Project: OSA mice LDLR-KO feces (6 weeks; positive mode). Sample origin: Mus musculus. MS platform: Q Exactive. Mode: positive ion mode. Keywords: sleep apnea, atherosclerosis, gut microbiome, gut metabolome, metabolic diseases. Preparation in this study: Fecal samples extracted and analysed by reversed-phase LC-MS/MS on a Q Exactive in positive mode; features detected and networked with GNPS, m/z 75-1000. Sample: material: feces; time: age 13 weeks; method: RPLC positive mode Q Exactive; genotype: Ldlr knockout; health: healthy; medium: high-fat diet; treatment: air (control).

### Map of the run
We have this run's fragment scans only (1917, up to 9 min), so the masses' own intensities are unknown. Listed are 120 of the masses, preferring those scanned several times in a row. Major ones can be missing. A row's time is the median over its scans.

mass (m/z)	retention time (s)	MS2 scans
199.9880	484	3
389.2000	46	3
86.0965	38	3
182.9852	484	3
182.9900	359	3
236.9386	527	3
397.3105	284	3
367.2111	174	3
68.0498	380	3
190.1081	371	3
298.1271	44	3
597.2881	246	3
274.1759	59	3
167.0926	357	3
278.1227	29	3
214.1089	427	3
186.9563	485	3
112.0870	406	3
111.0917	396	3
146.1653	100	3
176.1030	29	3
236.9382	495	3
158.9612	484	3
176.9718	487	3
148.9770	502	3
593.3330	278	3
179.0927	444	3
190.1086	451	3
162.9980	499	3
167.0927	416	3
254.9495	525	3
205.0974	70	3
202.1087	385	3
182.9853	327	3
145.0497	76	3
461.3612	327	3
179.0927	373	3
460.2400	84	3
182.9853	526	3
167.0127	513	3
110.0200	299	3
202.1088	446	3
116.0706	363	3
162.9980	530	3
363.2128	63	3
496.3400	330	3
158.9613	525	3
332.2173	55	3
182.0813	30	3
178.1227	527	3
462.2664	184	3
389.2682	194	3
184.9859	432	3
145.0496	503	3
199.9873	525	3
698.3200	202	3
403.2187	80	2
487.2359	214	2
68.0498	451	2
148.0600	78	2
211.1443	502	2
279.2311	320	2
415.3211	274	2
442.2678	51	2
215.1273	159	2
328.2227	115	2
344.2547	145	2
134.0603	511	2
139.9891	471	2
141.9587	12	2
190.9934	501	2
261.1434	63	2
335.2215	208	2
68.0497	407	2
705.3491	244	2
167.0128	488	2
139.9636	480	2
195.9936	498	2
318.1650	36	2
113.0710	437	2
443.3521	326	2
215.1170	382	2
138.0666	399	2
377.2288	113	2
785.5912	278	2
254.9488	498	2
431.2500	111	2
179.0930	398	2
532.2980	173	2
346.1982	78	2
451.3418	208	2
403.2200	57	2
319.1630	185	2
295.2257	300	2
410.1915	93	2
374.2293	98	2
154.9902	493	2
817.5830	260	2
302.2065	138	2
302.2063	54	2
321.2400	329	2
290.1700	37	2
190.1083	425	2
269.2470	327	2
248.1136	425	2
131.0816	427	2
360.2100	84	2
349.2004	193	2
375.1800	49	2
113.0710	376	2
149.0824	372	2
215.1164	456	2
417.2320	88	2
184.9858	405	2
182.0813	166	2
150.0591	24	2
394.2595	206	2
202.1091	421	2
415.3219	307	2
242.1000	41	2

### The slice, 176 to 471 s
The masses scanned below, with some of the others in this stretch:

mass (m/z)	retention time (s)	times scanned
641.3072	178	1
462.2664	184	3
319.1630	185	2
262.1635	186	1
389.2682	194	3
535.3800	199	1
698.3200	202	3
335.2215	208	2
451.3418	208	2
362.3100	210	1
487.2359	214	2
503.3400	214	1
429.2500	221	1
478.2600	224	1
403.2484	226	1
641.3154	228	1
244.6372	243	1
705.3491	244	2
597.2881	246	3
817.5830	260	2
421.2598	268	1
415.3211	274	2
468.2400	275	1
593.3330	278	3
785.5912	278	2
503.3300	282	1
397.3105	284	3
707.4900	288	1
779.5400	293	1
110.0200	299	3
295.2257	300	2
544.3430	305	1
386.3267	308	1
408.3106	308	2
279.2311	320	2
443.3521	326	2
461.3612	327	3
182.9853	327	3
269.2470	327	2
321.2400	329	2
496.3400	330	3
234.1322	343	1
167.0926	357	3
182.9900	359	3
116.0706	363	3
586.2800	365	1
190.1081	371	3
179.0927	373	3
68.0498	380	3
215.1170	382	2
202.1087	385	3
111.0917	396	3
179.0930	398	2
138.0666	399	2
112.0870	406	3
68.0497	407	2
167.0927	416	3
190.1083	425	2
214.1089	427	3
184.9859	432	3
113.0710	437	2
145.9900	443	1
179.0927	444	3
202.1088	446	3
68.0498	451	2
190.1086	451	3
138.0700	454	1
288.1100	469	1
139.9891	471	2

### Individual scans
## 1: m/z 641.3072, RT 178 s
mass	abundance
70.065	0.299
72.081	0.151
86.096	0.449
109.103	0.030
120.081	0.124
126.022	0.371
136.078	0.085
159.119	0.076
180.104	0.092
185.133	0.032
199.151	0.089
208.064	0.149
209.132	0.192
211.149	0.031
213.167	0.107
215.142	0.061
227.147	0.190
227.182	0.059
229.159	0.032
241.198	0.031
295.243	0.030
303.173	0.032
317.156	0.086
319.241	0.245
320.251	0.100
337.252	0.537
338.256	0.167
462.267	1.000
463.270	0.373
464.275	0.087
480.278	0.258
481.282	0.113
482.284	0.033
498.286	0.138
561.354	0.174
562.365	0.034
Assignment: Mass differences fit SO3 to 561.354. Low-mass fragments fit 120.081 C8H10N+, 86.096 C5H12N+, 72.081 C4H10N+, 70.065 C4H8N+. No formula scored well. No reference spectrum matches.

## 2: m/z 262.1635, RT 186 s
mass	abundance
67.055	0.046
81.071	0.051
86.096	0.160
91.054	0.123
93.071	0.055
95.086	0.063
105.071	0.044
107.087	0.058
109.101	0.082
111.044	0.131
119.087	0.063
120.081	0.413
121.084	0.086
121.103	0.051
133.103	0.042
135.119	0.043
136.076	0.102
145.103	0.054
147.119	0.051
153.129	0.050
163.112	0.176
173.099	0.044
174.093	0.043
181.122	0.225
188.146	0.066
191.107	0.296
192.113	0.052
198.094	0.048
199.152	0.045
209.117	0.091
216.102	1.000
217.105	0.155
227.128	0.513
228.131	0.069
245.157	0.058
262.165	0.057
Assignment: Composition C12H24NO5+; not identified further. (p = 1.00).
Annotated peaks: m/z 262.165 C12H24NO5+ (precursor); m/z 227.128 C12H19O4+; m/z 209.117 C12H17O3+; m/z 191.107 C12H15O2+; m/z 181.122 C11H17O2+; m/z 163.112 C11H15O+; m/z 111.044 C6H7O2+; m/z 109.101 C8H13+; m/z 107.087 C8H11+; m/z 105.071 C8H9+; m/z 95.086 C7H11+; m/z 93.071 C7H9+; m/z 91.054 C7H7+; m/z 81.071 C6H9+; m/z 67.055 C5H7+

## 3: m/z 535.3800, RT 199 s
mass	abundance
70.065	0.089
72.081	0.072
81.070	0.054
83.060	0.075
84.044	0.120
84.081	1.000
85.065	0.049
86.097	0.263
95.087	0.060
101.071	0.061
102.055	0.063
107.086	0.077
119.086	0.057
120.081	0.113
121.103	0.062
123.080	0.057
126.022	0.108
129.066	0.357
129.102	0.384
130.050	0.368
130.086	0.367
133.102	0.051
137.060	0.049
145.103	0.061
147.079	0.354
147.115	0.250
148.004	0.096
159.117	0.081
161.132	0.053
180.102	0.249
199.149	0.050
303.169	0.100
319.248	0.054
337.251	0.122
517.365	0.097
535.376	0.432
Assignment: Low-mass fragments fit 161.132 C12H17+, 159.117 C12H15+, 133.102 C10H13+, 130.050 C5H8NO3+, 120.081 C8H10N+, 119.086 C9H11+, 107.086 C8H11+, 102.055 C4H8NO2+, 101.071 C4H9N2O+, 95.087 C7H11+, 86.097 C5H12N+, 84.081 C5H10N+, 84.044 C4H6NO+, 83.060 C4H7N2+, 81.070 C6H9+, 72.081 C4H10N+, 70.065 C4H8N+. No formula scored well. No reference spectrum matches.

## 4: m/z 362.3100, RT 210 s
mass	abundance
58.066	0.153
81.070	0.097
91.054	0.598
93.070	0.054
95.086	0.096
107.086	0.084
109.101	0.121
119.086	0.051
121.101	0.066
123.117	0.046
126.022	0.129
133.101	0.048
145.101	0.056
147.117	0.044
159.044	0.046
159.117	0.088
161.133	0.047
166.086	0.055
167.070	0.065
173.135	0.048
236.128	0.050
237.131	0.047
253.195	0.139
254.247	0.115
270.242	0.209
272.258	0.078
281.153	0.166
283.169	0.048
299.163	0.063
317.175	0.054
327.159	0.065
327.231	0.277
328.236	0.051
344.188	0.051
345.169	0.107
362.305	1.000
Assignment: Low-mass fragments fit 161.133 C12H17+, 159.117 C12H15+, 147.117 C11H15+, 145.101 C11H13+, 133.101 C10H13+, 123.117 C9H15+, 121.101 C9H13+, 119.086 C9H11+, 109.101 C8H13+, 107.086 C8H11+, 95.086 C7H11+, 93.070 C7H9+, 91.054 C7H7+, 81.070 C6H9+, 58.066 C3H8N+. No formula scored well. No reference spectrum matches.

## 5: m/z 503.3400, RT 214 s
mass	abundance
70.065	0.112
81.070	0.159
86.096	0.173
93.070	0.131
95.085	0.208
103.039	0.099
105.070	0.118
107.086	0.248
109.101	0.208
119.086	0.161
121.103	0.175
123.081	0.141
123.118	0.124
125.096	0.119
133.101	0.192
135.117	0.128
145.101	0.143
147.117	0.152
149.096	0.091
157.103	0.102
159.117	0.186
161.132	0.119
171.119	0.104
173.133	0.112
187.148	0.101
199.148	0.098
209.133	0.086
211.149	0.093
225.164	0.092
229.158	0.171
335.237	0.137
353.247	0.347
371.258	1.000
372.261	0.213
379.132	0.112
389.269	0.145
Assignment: Low-mass fragments fit 173.133 C13H17+, 161.132 C12H17+, 159.117 C12H15+, 147.117 C11H15+, 145.101 C11H13+, 135.117 C10H15+, 133.101 C10H13+, 119.086 C9H11+, 109.101 C8H13+, 107.086 C8H11+, 105.070 C8H9+, 103.039 C4H7O3+, 95.085 C7H11+, 93.070 C7H9+, 86.096 C5H12N+, 81.070 C6H9+, 70.065 C4H8N+. No formula scored well. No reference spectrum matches.

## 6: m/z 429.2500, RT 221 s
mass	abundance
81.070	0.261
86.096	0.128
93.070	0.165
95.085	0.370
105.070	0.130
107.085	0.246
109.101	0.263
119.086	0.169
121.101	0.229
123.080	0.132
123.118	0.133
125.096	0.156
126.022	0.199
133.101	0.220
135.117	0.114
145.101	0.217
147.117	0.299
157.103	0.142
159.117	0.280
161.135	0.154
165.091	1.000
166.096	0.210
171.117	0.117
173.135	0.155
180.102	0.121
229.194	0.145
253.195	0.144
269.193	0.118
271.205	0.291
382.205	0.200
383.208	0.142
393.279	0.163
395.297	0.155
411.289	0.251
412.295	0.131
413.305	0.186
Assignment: Mass differences fit C2H6O to 383.208. Low-mass fragments fit 171.117 C13H15+, 159.117 C12H15+, 147.117 C11H15+, 145.101 C11H13+, 135.117 C10H15+, 133.101 C10H13+, 121.101 C9H13+, 119.086 C9H11+, 109.101 C8H13+, 107.085 C8H11+, 105.070 C8H9+, 95.085 C7H11+, 93.070 C7H9+, 86.096 C5H12N+, 81.070 C6H9+. Tentative formulas, best first: C23H33N4O4+, score 0.12. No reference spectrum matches.

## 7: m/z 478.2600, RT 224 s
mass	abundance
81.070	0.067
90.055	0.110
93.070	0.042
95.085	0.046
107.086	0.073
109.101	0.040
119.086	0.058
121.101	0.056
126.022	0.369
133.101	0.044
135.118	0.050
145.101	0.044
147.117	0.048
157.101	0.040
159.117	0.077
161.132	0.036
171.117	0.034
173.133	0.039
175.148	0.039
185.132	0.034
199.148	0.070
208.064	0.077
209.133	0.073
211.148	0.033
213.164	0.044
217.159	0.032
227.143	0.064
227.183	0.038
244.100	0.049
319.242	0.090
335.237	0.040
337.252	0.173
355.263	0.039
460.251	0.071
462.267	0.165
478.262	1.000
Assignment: [M+H-2H2O]+ of C26H43NO7S; probably CC(CCC(=O)NCCS(=O)(=O)O)C1CCC2C3C(O)CC4CC(=O)CCC4(C)C3CC(O)C12C or a near isomer. (p = 0.75). Class: Steroids and steroid derivatives. This scan alone may not settle the call.
Annotated peaks: m/z 478.262 C26H40NO5S+ (precursor); m/z 460.251 C26H38NO4S+; m/z 355.263 C24H35O2+; m/z 337.252 C24H33O+; m/z 335.237 C24H31O+; m/z 319.242 C24H31+; m/z 244.100 C11H18NO3S+; m/z 227.183 C14H27S+; m/z 227.143 C16H19O+; m/z 217.159 C15H21O+; m/z 213.164 C16H21+; m/z 211.148 C16H19+; m/z 209.133 C16H17+; m/z 208.064 C7H14NO4S+; m/z 199.148 C15H19+; m/z 185.132 C14H17+; m/z 175.148 C13H19+; m/z 173.133 C13H17+; m/z 171.117 C13H15+; m/z 161.132 C12H17+; m/z 159.117 C12H15+; m/z 157.101 C12H13+; m/z 147.117 C11H15+; m/z 145.101 C11H13+; m/z 133.101 C10H13+; m/z 126.022 C2H8NO3S+; m/z 121.101 C9H13+; m/z 119.086 C9H11+; m/z 109.101 C8H13+; m/z 107.086 C8H11+; m/z 95.085 C7H11+; m/z 93.070 C7H9+; m/z 90.055 C3H8NO2+; m/z 81.070 C6H9+

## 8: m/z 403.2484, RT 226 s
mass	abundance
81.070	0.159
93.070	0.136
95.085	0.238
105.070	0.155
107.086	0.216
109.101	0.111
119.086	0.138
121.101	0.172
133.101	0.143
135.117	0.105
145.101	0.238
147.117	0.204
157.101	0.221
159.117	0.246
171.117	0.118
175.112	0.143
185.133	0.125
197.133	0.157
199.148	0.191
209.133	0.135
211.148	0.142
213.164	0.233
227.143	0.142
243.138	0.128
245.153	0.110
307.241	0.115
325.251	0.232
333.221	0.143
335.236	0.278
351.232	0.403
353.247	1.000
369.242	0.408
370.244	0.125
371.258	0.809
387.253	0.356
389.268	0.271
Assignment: Tentative formulas, best first: C24H35O5+, score 0.57. The first would be C24H34O5 as [M+H]+. If C24H35O5+: peaks explained: 325.251 C23H33O+, 307.241 C23H31+, 245.153 C16H21O2+, 243.138 C16H19O2+, 227.143 C16H19O+, 213.164 C16H21+, 211.148 C16H19+, 209.133 C16H17+, 199.148 C15H19+, 197.133 C15H17+, 185.133 C14H17+, 175.112 C12H15O+, 171.117 C13H15+, 159.117 C12H15+, 157.101 C12H13+, 147.117 C11H15+, 145.101 C11H13+, 135.117 C10H15+, 133.101 C10H13+, 121.101 C9H13+, 119.086 C9H11+, 109.101 C8H13+, 107.086 C8H11+, 105.070 C8H9+, 95.085 C7H11+, 93.070 C7H9+, 81.070 C6H9+. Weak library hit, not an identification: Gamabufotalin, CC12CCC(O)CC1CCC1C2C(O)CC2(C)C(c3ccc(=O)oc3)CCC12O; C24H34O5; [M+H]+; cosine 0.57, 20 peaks.

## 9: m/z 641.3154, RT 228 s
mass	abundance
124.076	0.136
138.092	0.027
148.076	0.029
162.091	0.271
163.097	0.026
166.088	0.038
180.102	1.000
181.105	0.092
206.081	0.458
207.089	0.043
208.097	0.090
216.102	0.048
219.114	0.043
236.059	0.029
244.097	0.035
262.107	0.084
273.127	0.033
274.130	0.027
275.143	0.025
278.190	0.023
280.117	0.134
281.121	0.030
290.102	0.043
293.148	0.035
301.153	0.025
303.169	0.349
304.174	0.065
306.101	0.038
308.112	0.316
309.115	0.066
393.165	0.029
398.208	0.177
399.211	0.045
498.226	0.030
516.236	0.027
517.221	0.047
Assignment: Tentative composition C33H45N4O9+. Another ion of the same compound would help confirm this. (p = 0.58).
Annotated peaks: m/z 398.208 C22H28N3O4+; m/z 308.112 C15H18NO6+; m/z 303.169 C17H23N2O3+; m/z 290.102 C15H16NO5+; m/z 280.117 C14H18NO5+; m/z 262.107 C14H16NO4+; m/z 219.114 C12H15N2O2+; m/z 216.102 C13H14NO2+; m/z 208.097 C11H14NO3+; m/z 207.089 C9H11N4O2+; m/z 206.081 C11H12NO3+; m/z 180.102 C10H14NO2+; m/z 162.091 C10H12NO+; m/z 124.076 C7H10NO+

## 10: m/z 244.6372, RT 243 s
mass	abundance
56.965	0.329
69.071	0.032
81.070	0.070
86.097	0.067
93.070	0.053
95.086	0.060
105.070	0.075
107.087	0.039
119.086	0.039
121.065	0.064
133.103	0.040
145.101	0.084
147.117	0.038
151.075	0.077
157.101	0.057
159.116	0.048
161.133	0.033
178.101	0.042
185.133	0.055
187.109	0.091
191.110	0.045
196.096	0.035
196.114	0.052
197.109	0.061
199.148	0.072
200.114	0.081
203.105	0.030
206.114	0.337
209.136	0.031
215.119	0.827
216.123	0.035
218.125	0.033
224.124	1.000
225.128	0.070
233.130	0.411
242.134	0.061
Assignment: No formula scored well. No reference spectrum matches.

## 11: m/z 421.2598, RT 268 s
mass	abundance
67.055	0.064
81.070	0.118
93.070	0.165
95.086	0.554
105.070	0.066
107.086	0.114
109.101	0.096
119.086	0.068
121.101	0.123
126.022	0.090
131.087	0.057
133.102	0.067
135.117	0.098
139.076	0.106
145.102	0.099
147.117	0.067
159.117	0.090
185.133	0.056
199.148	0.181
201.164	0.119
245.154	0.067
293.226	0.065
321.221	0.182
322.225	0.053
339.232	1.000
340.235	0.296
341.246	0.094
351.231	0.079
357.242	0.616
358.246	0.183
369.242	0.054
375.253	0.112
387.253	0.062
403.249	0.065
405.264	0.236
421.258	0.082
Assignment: Ion C24H37O6+, likely [M+H]+ of C24H36O6; structure open. (p = 0.87).
Annotated peaks: m/z 421.258 C24H37O6+ (precursor); m/z 403.249 C24H35O5+; m/z 375.253 C23H35O4+; m/z 357.242 C23H33O3+; m/z 341.246 C23H33O2+; m/z 339.232 C23H31O2+; m/z 321.221 C23H29O+; m/z 293.226 C22H29+; m/z 245.154 C16H21O2+; m/z 201.164 C15H21+; m/z 199.148 C15H19+; m/z 185.133 C14H17+; m/z 159.117 C12H15+; m/z 147.117 C11H15+; m/z 145.102 C11H13+; m/z 139.076 C8H11O2+; m/z 135.117 C10H15+; m/z 133.102 C10H13+; m/z 121.101 C9H13+; m/z 119.086 C9H11+; m/z 109.101 C8H13+; m/z 107.086 C8H11+; m/z 105.070 C8H9+; m/z 95.086 C7H11+; m/z 93.070 C7H9+; m/z 81.070 C6H9+; m/z 67.055 C5H7+

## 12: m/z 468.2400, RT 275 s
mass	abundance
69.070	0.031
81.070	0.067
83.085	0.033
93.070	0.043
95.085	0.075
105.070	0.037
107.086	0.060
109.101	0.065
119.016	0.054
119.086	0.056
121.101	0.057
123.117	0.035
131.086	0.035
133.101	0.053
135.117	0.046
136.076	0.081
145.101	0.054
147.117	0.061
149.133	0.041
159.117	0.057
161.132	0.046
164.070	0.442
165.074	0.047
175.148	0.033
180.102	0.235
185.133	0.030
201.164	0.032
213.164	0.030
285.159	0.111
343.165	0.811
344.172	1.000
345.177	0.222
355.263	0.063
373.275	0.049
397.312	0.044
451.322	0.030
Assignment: Low-mass fragments fit 159.117 C12H15+, 147.117 C11H15+, 145.101 C11H13+, 133.101 C10H13+, 121.101 C9H13+, 119.086 C9H11+, 109.101 C8H13+, 107.086 C8H11+, 95.085 C7H11+, 81.070 C6H9+. No formula scored well. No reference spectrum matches.

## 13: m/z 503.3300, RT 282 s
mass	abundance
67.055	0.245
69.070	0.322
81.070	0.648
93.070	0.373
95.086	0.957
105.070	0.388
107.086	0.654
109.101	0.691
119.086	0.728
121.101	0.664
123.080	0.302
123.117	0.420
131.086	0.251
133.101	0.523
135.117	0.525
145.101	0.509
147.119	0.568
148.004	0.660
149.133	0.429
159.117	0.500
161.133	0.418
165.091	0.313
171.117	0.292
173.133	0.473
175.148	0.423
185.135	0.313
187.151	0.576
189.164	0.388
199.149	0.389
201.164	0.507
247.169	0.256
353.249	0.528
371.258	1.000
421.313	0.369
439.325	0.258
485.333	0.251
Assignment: Low-mass fragments fit 173.133 C13H17+, 171.117 C13H15+, 161.133 C12H17+, 159.117 C12H15+, 149.133 C11H17+, 145.101 C11H13+, 135.117 C10H15+, 133.101 C10H13+, 131.086 C10H11+, 123.117 C9H15+, 121.101 C9H13+, 119.086 C9H11+, 109.101 C8H13+, 107.086 C8H11+, 105.070 C8H9+, 95.086 C7H11+, 93.070 C7H9+, 81.070 C6H9+, 69.070 C5H9+, 67.055 C5H7+. Tentative formulas, best first: C29H47N2O3S+, score 0.29. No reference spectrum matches.

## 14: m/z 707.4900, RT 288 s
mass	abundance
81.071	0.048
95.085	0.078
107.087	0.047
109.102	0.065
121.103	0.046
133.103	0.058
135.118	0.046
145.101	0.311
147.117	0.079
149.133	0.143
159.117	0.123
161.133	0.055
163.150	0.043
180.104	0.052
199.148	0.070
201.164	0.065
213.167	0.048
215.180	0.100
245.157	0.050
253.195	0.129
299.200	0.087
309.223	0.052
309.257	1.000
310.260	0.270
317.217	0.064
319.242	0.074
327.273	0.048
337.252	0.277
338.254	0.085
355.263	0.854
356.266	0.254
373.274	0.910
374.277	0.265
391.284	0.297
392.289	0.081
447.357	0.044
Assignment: Low-mass fragments fit 161.133 C12H17+, 159.117 C12H15+, 149.133 C11H17+, 147.117 C11H15+, 145.101 C11H13+, 95.085 C7H11+. No formula scored well. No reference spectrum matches.

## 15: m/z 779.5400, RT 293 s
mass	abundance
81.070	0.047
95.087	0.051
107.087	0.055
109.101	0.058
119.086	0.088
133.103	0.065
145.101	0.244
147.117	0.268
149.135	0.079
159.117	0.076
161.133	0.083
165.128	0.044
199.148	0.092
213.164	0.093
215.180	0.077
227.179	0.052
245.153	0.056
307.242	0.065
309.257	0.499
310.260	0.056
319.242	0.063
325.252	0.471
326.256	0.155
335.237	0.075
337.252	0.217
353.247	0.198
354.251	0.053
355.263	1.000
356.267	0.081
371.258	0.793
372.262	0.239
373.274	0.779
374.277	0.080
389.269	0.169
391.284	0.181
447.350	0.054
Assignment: Low-mass fragments fit 161.133 C12H17+, 159.117 C12H15+, 147.117 C11H15+, 145.101 C11H13+, 119.086 C9H11+, 109.101 C8H13+, 95.087 C7H11+. No formula scored well. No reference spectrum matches.

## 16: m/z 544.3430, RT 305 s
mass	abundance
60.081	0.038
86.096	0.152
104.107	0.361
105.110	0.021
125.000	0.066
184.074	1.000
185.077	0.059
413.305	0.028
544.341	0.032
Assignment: A weak lead: LPC 20:4, C28H50NO7P, [M+H]+. (p = 0.61).
Annotated peaks: m/z 544.341 C28H51NO7P+ (precursor); m/z 184.074 C5H15NO4P+; m/z 125.000 C2H6O4P+; m/z 104.107 C5H14NO+; m/z 86.096 C5H12N+

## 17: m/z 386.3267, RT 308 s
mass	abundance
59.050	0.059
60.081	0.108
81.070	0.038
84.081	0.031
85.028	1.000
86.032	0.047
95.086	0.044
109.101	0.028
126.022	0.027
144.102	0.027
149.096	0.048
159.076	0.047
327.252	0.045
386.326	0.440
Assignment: CAR 15:0, C22H43NO4, [M+H]+; acylcarnitine by its class-specific fragments.
Annotated peaks: m/z 386.326 C22H44NO4+ (precursor); m/z 327.252 C19H35O4+; m/z 149.096 C10H13O+; m/z 95.086 C7H11+; m/z 85.028 C4H5O2+; m/z 60.081 C3H10N+; m/z 59.050 C3H7O+

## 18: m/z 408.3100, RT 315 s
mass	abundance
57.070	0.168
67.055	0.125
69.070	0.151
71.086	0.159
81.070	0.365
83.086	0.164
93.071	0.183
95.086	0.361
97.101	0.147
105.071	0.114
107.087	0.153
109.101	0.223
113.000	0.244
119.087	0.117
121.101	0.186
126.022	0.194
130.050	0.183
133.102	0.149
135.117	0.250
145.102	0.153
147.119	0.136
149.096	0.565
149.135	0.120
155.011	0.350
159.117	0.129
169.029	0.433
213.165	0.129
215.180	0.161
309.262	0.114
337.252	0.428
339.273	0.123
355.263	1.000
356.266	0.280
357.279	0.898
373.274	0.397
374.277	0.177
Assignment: Comes out with scan 17, and together they fit one molecule, C22H43NO4, as [M+H]+ there and [M+Na]+ here. Without that clue: Composition C24H42NO4+; not identified further. (p = 1.00).
Candidates for C24H38O4 [M+NH4]+, with the chance of each: 3a,7k-chenodeoxy-cholic-acid, CC(CCC(=O)O)C1CCC2C3C(=O)CC4CC(O)CCC4(C)C3CCC12C: 25%; 12alpha-hydroxy-3-oxo-5beta-cholan-24-oate, CC(CCC(=O)O)C1CCC2C3CCC4CC(=O)CCC4(C)C3CC(O)C12C: 16%; CC(CCC(=O)O)C1CCC2C3CC(=O)C4CC(O)CCC4(C)C3CCC12C: 10%; 1alpha-Hydroxy-3-oxo-5beta-cholan-24-oic Acid, CC(CCC(=O)O)C1CCC2C3CCC4CC(=O)CC(O)C4(C)C3CCC12C: 4%; not listed: 45%
Annotated peaks: m/z 373.274 C24H37O3+; m/z 355.263 C24H35O2+; m/z 337.252 C24H33O+; m/z 215.180 C16H23+; m/z 213.165 C16H21+; m/z 159.117 C12H15+; m/z 149.096 C10H13O+; m/z 145.102 C11H13+; m/z 135.117 C10H15+; m/z 133.102 C10H13+; m/z 121.101 C9H13+; m/z 109.101 C8H13+; m/z 97.101 C7H13+; m/z 95.086 C7H11+; m/z 93.071 C7H9+; m/z 83.086 C6H11+; m/z 81.070 C6H9+; m/z 71.086 C5H11+; m/z 69.070 C5H9+; m/z 67.055 C5H7+; m/z 57.070 C4H9+

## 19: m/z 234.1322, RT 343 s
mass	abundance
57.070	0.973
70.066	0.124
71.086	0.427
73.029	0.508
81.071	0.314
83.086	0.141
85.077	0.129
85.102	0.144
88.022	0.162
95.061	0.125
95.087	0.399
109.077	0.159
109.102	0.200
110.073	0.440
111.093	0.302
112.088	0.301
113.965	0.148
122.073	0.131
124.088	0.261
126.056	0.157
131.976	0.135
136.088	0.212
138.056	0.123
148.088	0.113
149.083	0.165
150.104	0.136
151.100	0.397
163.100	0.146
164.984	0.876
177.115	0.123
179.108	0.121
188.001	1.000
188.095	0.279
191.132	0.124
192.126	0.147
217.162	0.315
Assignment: Low-mass fragments fit 109.102 C8H13+, 109.077 C6H9N2+, 95.087 C7H11+, 95.061 C5H7N2+, 85.077 C4H9N2+, 83.086 C6H11+, 81.071 C6H9+, 73.029 C3H5O2+, 71.086 C5H11+, 70.066 C4H8N+, 57.070 C4H9+. No formula scored well. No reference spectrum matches.

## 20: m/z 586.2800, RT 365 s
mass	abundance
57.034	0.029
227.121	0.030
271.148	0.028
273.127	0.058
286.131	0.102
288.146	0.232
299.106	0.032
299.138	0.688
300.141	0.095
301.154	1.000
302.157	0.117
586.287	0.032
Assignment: No formula scored well. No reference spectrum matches.

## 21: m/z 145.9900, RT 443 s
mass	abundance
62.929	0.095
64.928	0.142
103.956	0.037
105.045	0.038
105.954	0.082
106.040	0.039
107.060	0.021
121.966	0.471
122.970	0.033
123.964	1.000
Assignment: Likely inorganic or metal-containing ion. (p = 0.80)

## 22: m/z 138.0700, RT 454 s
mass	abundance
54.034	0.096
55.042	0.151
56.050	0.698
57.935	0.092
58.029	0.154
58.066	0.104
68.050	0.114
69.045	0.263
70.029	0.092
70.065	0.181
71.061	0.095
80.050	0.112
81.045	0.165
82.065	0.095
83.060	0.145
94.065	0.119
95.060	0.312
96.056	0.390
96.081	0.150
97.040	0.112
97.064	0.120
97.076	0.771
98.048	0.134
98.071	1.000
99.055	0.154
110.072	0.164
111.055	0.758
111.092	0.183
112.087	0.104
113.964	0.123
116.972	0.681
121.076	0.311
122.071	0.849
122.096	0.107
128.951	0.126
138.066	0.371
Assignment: Low-mass fragments fit 58.066 C3H8N+. No formula scored well. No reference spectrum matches.

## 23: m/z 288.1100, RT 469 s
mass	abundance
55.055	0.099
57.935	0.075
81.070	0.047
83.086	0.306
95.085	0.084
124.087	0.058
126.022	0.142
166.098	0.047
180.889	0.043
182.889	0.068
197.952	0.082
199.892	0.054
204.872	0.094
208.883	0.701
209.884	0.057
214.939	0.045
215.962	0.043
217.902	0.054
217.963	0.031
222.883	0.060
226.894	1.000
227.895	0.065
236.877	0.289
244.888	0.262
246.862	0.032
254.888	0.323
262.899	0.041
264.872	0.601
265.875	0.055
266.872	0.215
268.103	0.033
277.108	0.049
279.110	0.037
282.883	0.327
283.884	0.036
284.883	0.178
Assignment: Low-mass fragments fit 95.085 C7H11+, 83.086 C6H11+, 55.055 C4H7+. No formula scored well. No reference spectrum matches.

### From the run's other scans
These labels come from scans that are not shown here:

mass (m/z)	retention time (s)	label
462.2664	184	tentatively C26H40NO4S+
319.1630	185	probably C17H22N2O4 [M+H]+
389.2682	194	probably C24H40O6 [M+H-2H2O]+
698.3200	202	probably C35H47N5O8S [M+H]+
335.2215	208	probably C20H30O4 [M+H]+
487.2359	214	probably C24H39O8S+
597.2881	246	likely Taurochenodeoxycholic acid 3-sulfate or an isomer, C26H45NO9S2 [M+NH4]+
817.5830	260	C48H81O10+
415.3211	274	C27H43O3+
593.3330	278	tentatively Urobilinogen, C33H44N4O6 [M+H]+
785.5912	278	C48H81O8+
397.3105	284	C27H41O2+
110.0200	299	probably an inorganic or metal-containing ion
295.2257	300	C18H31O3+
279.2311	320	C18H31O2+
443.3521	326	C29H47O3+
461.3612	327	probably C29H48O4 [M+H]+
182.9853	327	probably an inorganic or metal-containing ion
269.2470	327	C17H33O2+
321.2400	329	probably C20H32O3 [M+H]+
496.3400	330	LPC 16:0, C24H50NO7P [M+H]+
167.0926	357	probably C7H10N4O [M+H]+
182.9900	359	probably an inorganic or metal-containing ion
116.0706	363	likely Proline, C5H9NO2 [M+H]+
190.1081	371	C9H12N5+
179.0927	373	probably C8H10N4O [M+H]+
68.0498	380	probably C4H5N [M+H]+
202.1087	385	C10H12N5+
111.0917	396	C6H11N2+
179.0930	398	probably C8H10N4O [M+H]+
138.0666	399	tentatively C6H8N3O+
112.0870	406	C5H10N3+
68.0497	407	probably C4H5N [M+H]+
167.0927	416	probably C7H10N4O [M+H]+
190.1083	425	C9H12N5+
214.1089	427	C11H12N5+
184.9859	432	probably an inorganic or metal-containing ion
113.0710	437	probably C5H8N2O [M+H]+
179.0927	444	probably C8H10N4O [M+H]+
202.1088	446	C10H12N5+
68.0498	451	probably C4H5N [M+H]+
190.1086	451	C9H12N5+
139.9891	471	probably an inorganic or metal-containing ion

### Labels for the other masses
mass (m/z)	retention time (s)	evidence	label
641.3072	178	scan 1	unknown
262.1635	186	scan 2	C12H24NO5+
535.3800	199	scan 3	unknown
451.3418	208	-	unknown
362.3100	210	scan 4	unknown
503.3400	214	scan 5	unknown
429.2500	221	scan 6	unknown
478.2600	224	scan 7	likely CC(CCC(=O)NCCS(=O)(=O)O)C1CCC2C3C(O)CC4CC(=O)CCC4(C)C3CC(O)C12C or an isomer, C26H43NO7S [M+H-2H2O]+
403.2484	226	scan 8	unknown
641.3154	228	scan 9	tentatively C33H45N4O9+
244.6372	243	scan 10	unknown
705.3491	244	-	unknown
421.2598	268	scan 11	probably C24H36O6 [M+H]+
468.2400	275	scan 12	unknown
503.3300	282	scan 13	unknown
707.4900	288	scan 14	unknown
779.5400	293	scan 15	unknown
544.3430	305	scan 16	tentatively LPC 20:4, C28H50NO7P [M+H]+
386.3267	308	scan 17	CAR 15:0, C22H43NO4 [M+H]+
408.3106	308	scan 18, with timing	C24H42NO4+, though it may just be [M+Na]+ of the molecule that gives 386.3267 (CAR 15:0)
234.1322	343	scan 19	unknown
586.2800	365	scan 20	unknown
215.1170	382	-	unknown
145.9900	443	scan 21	probably an inorganic or metal-containing ion
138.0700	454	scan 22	unknown
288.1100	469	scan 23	unknown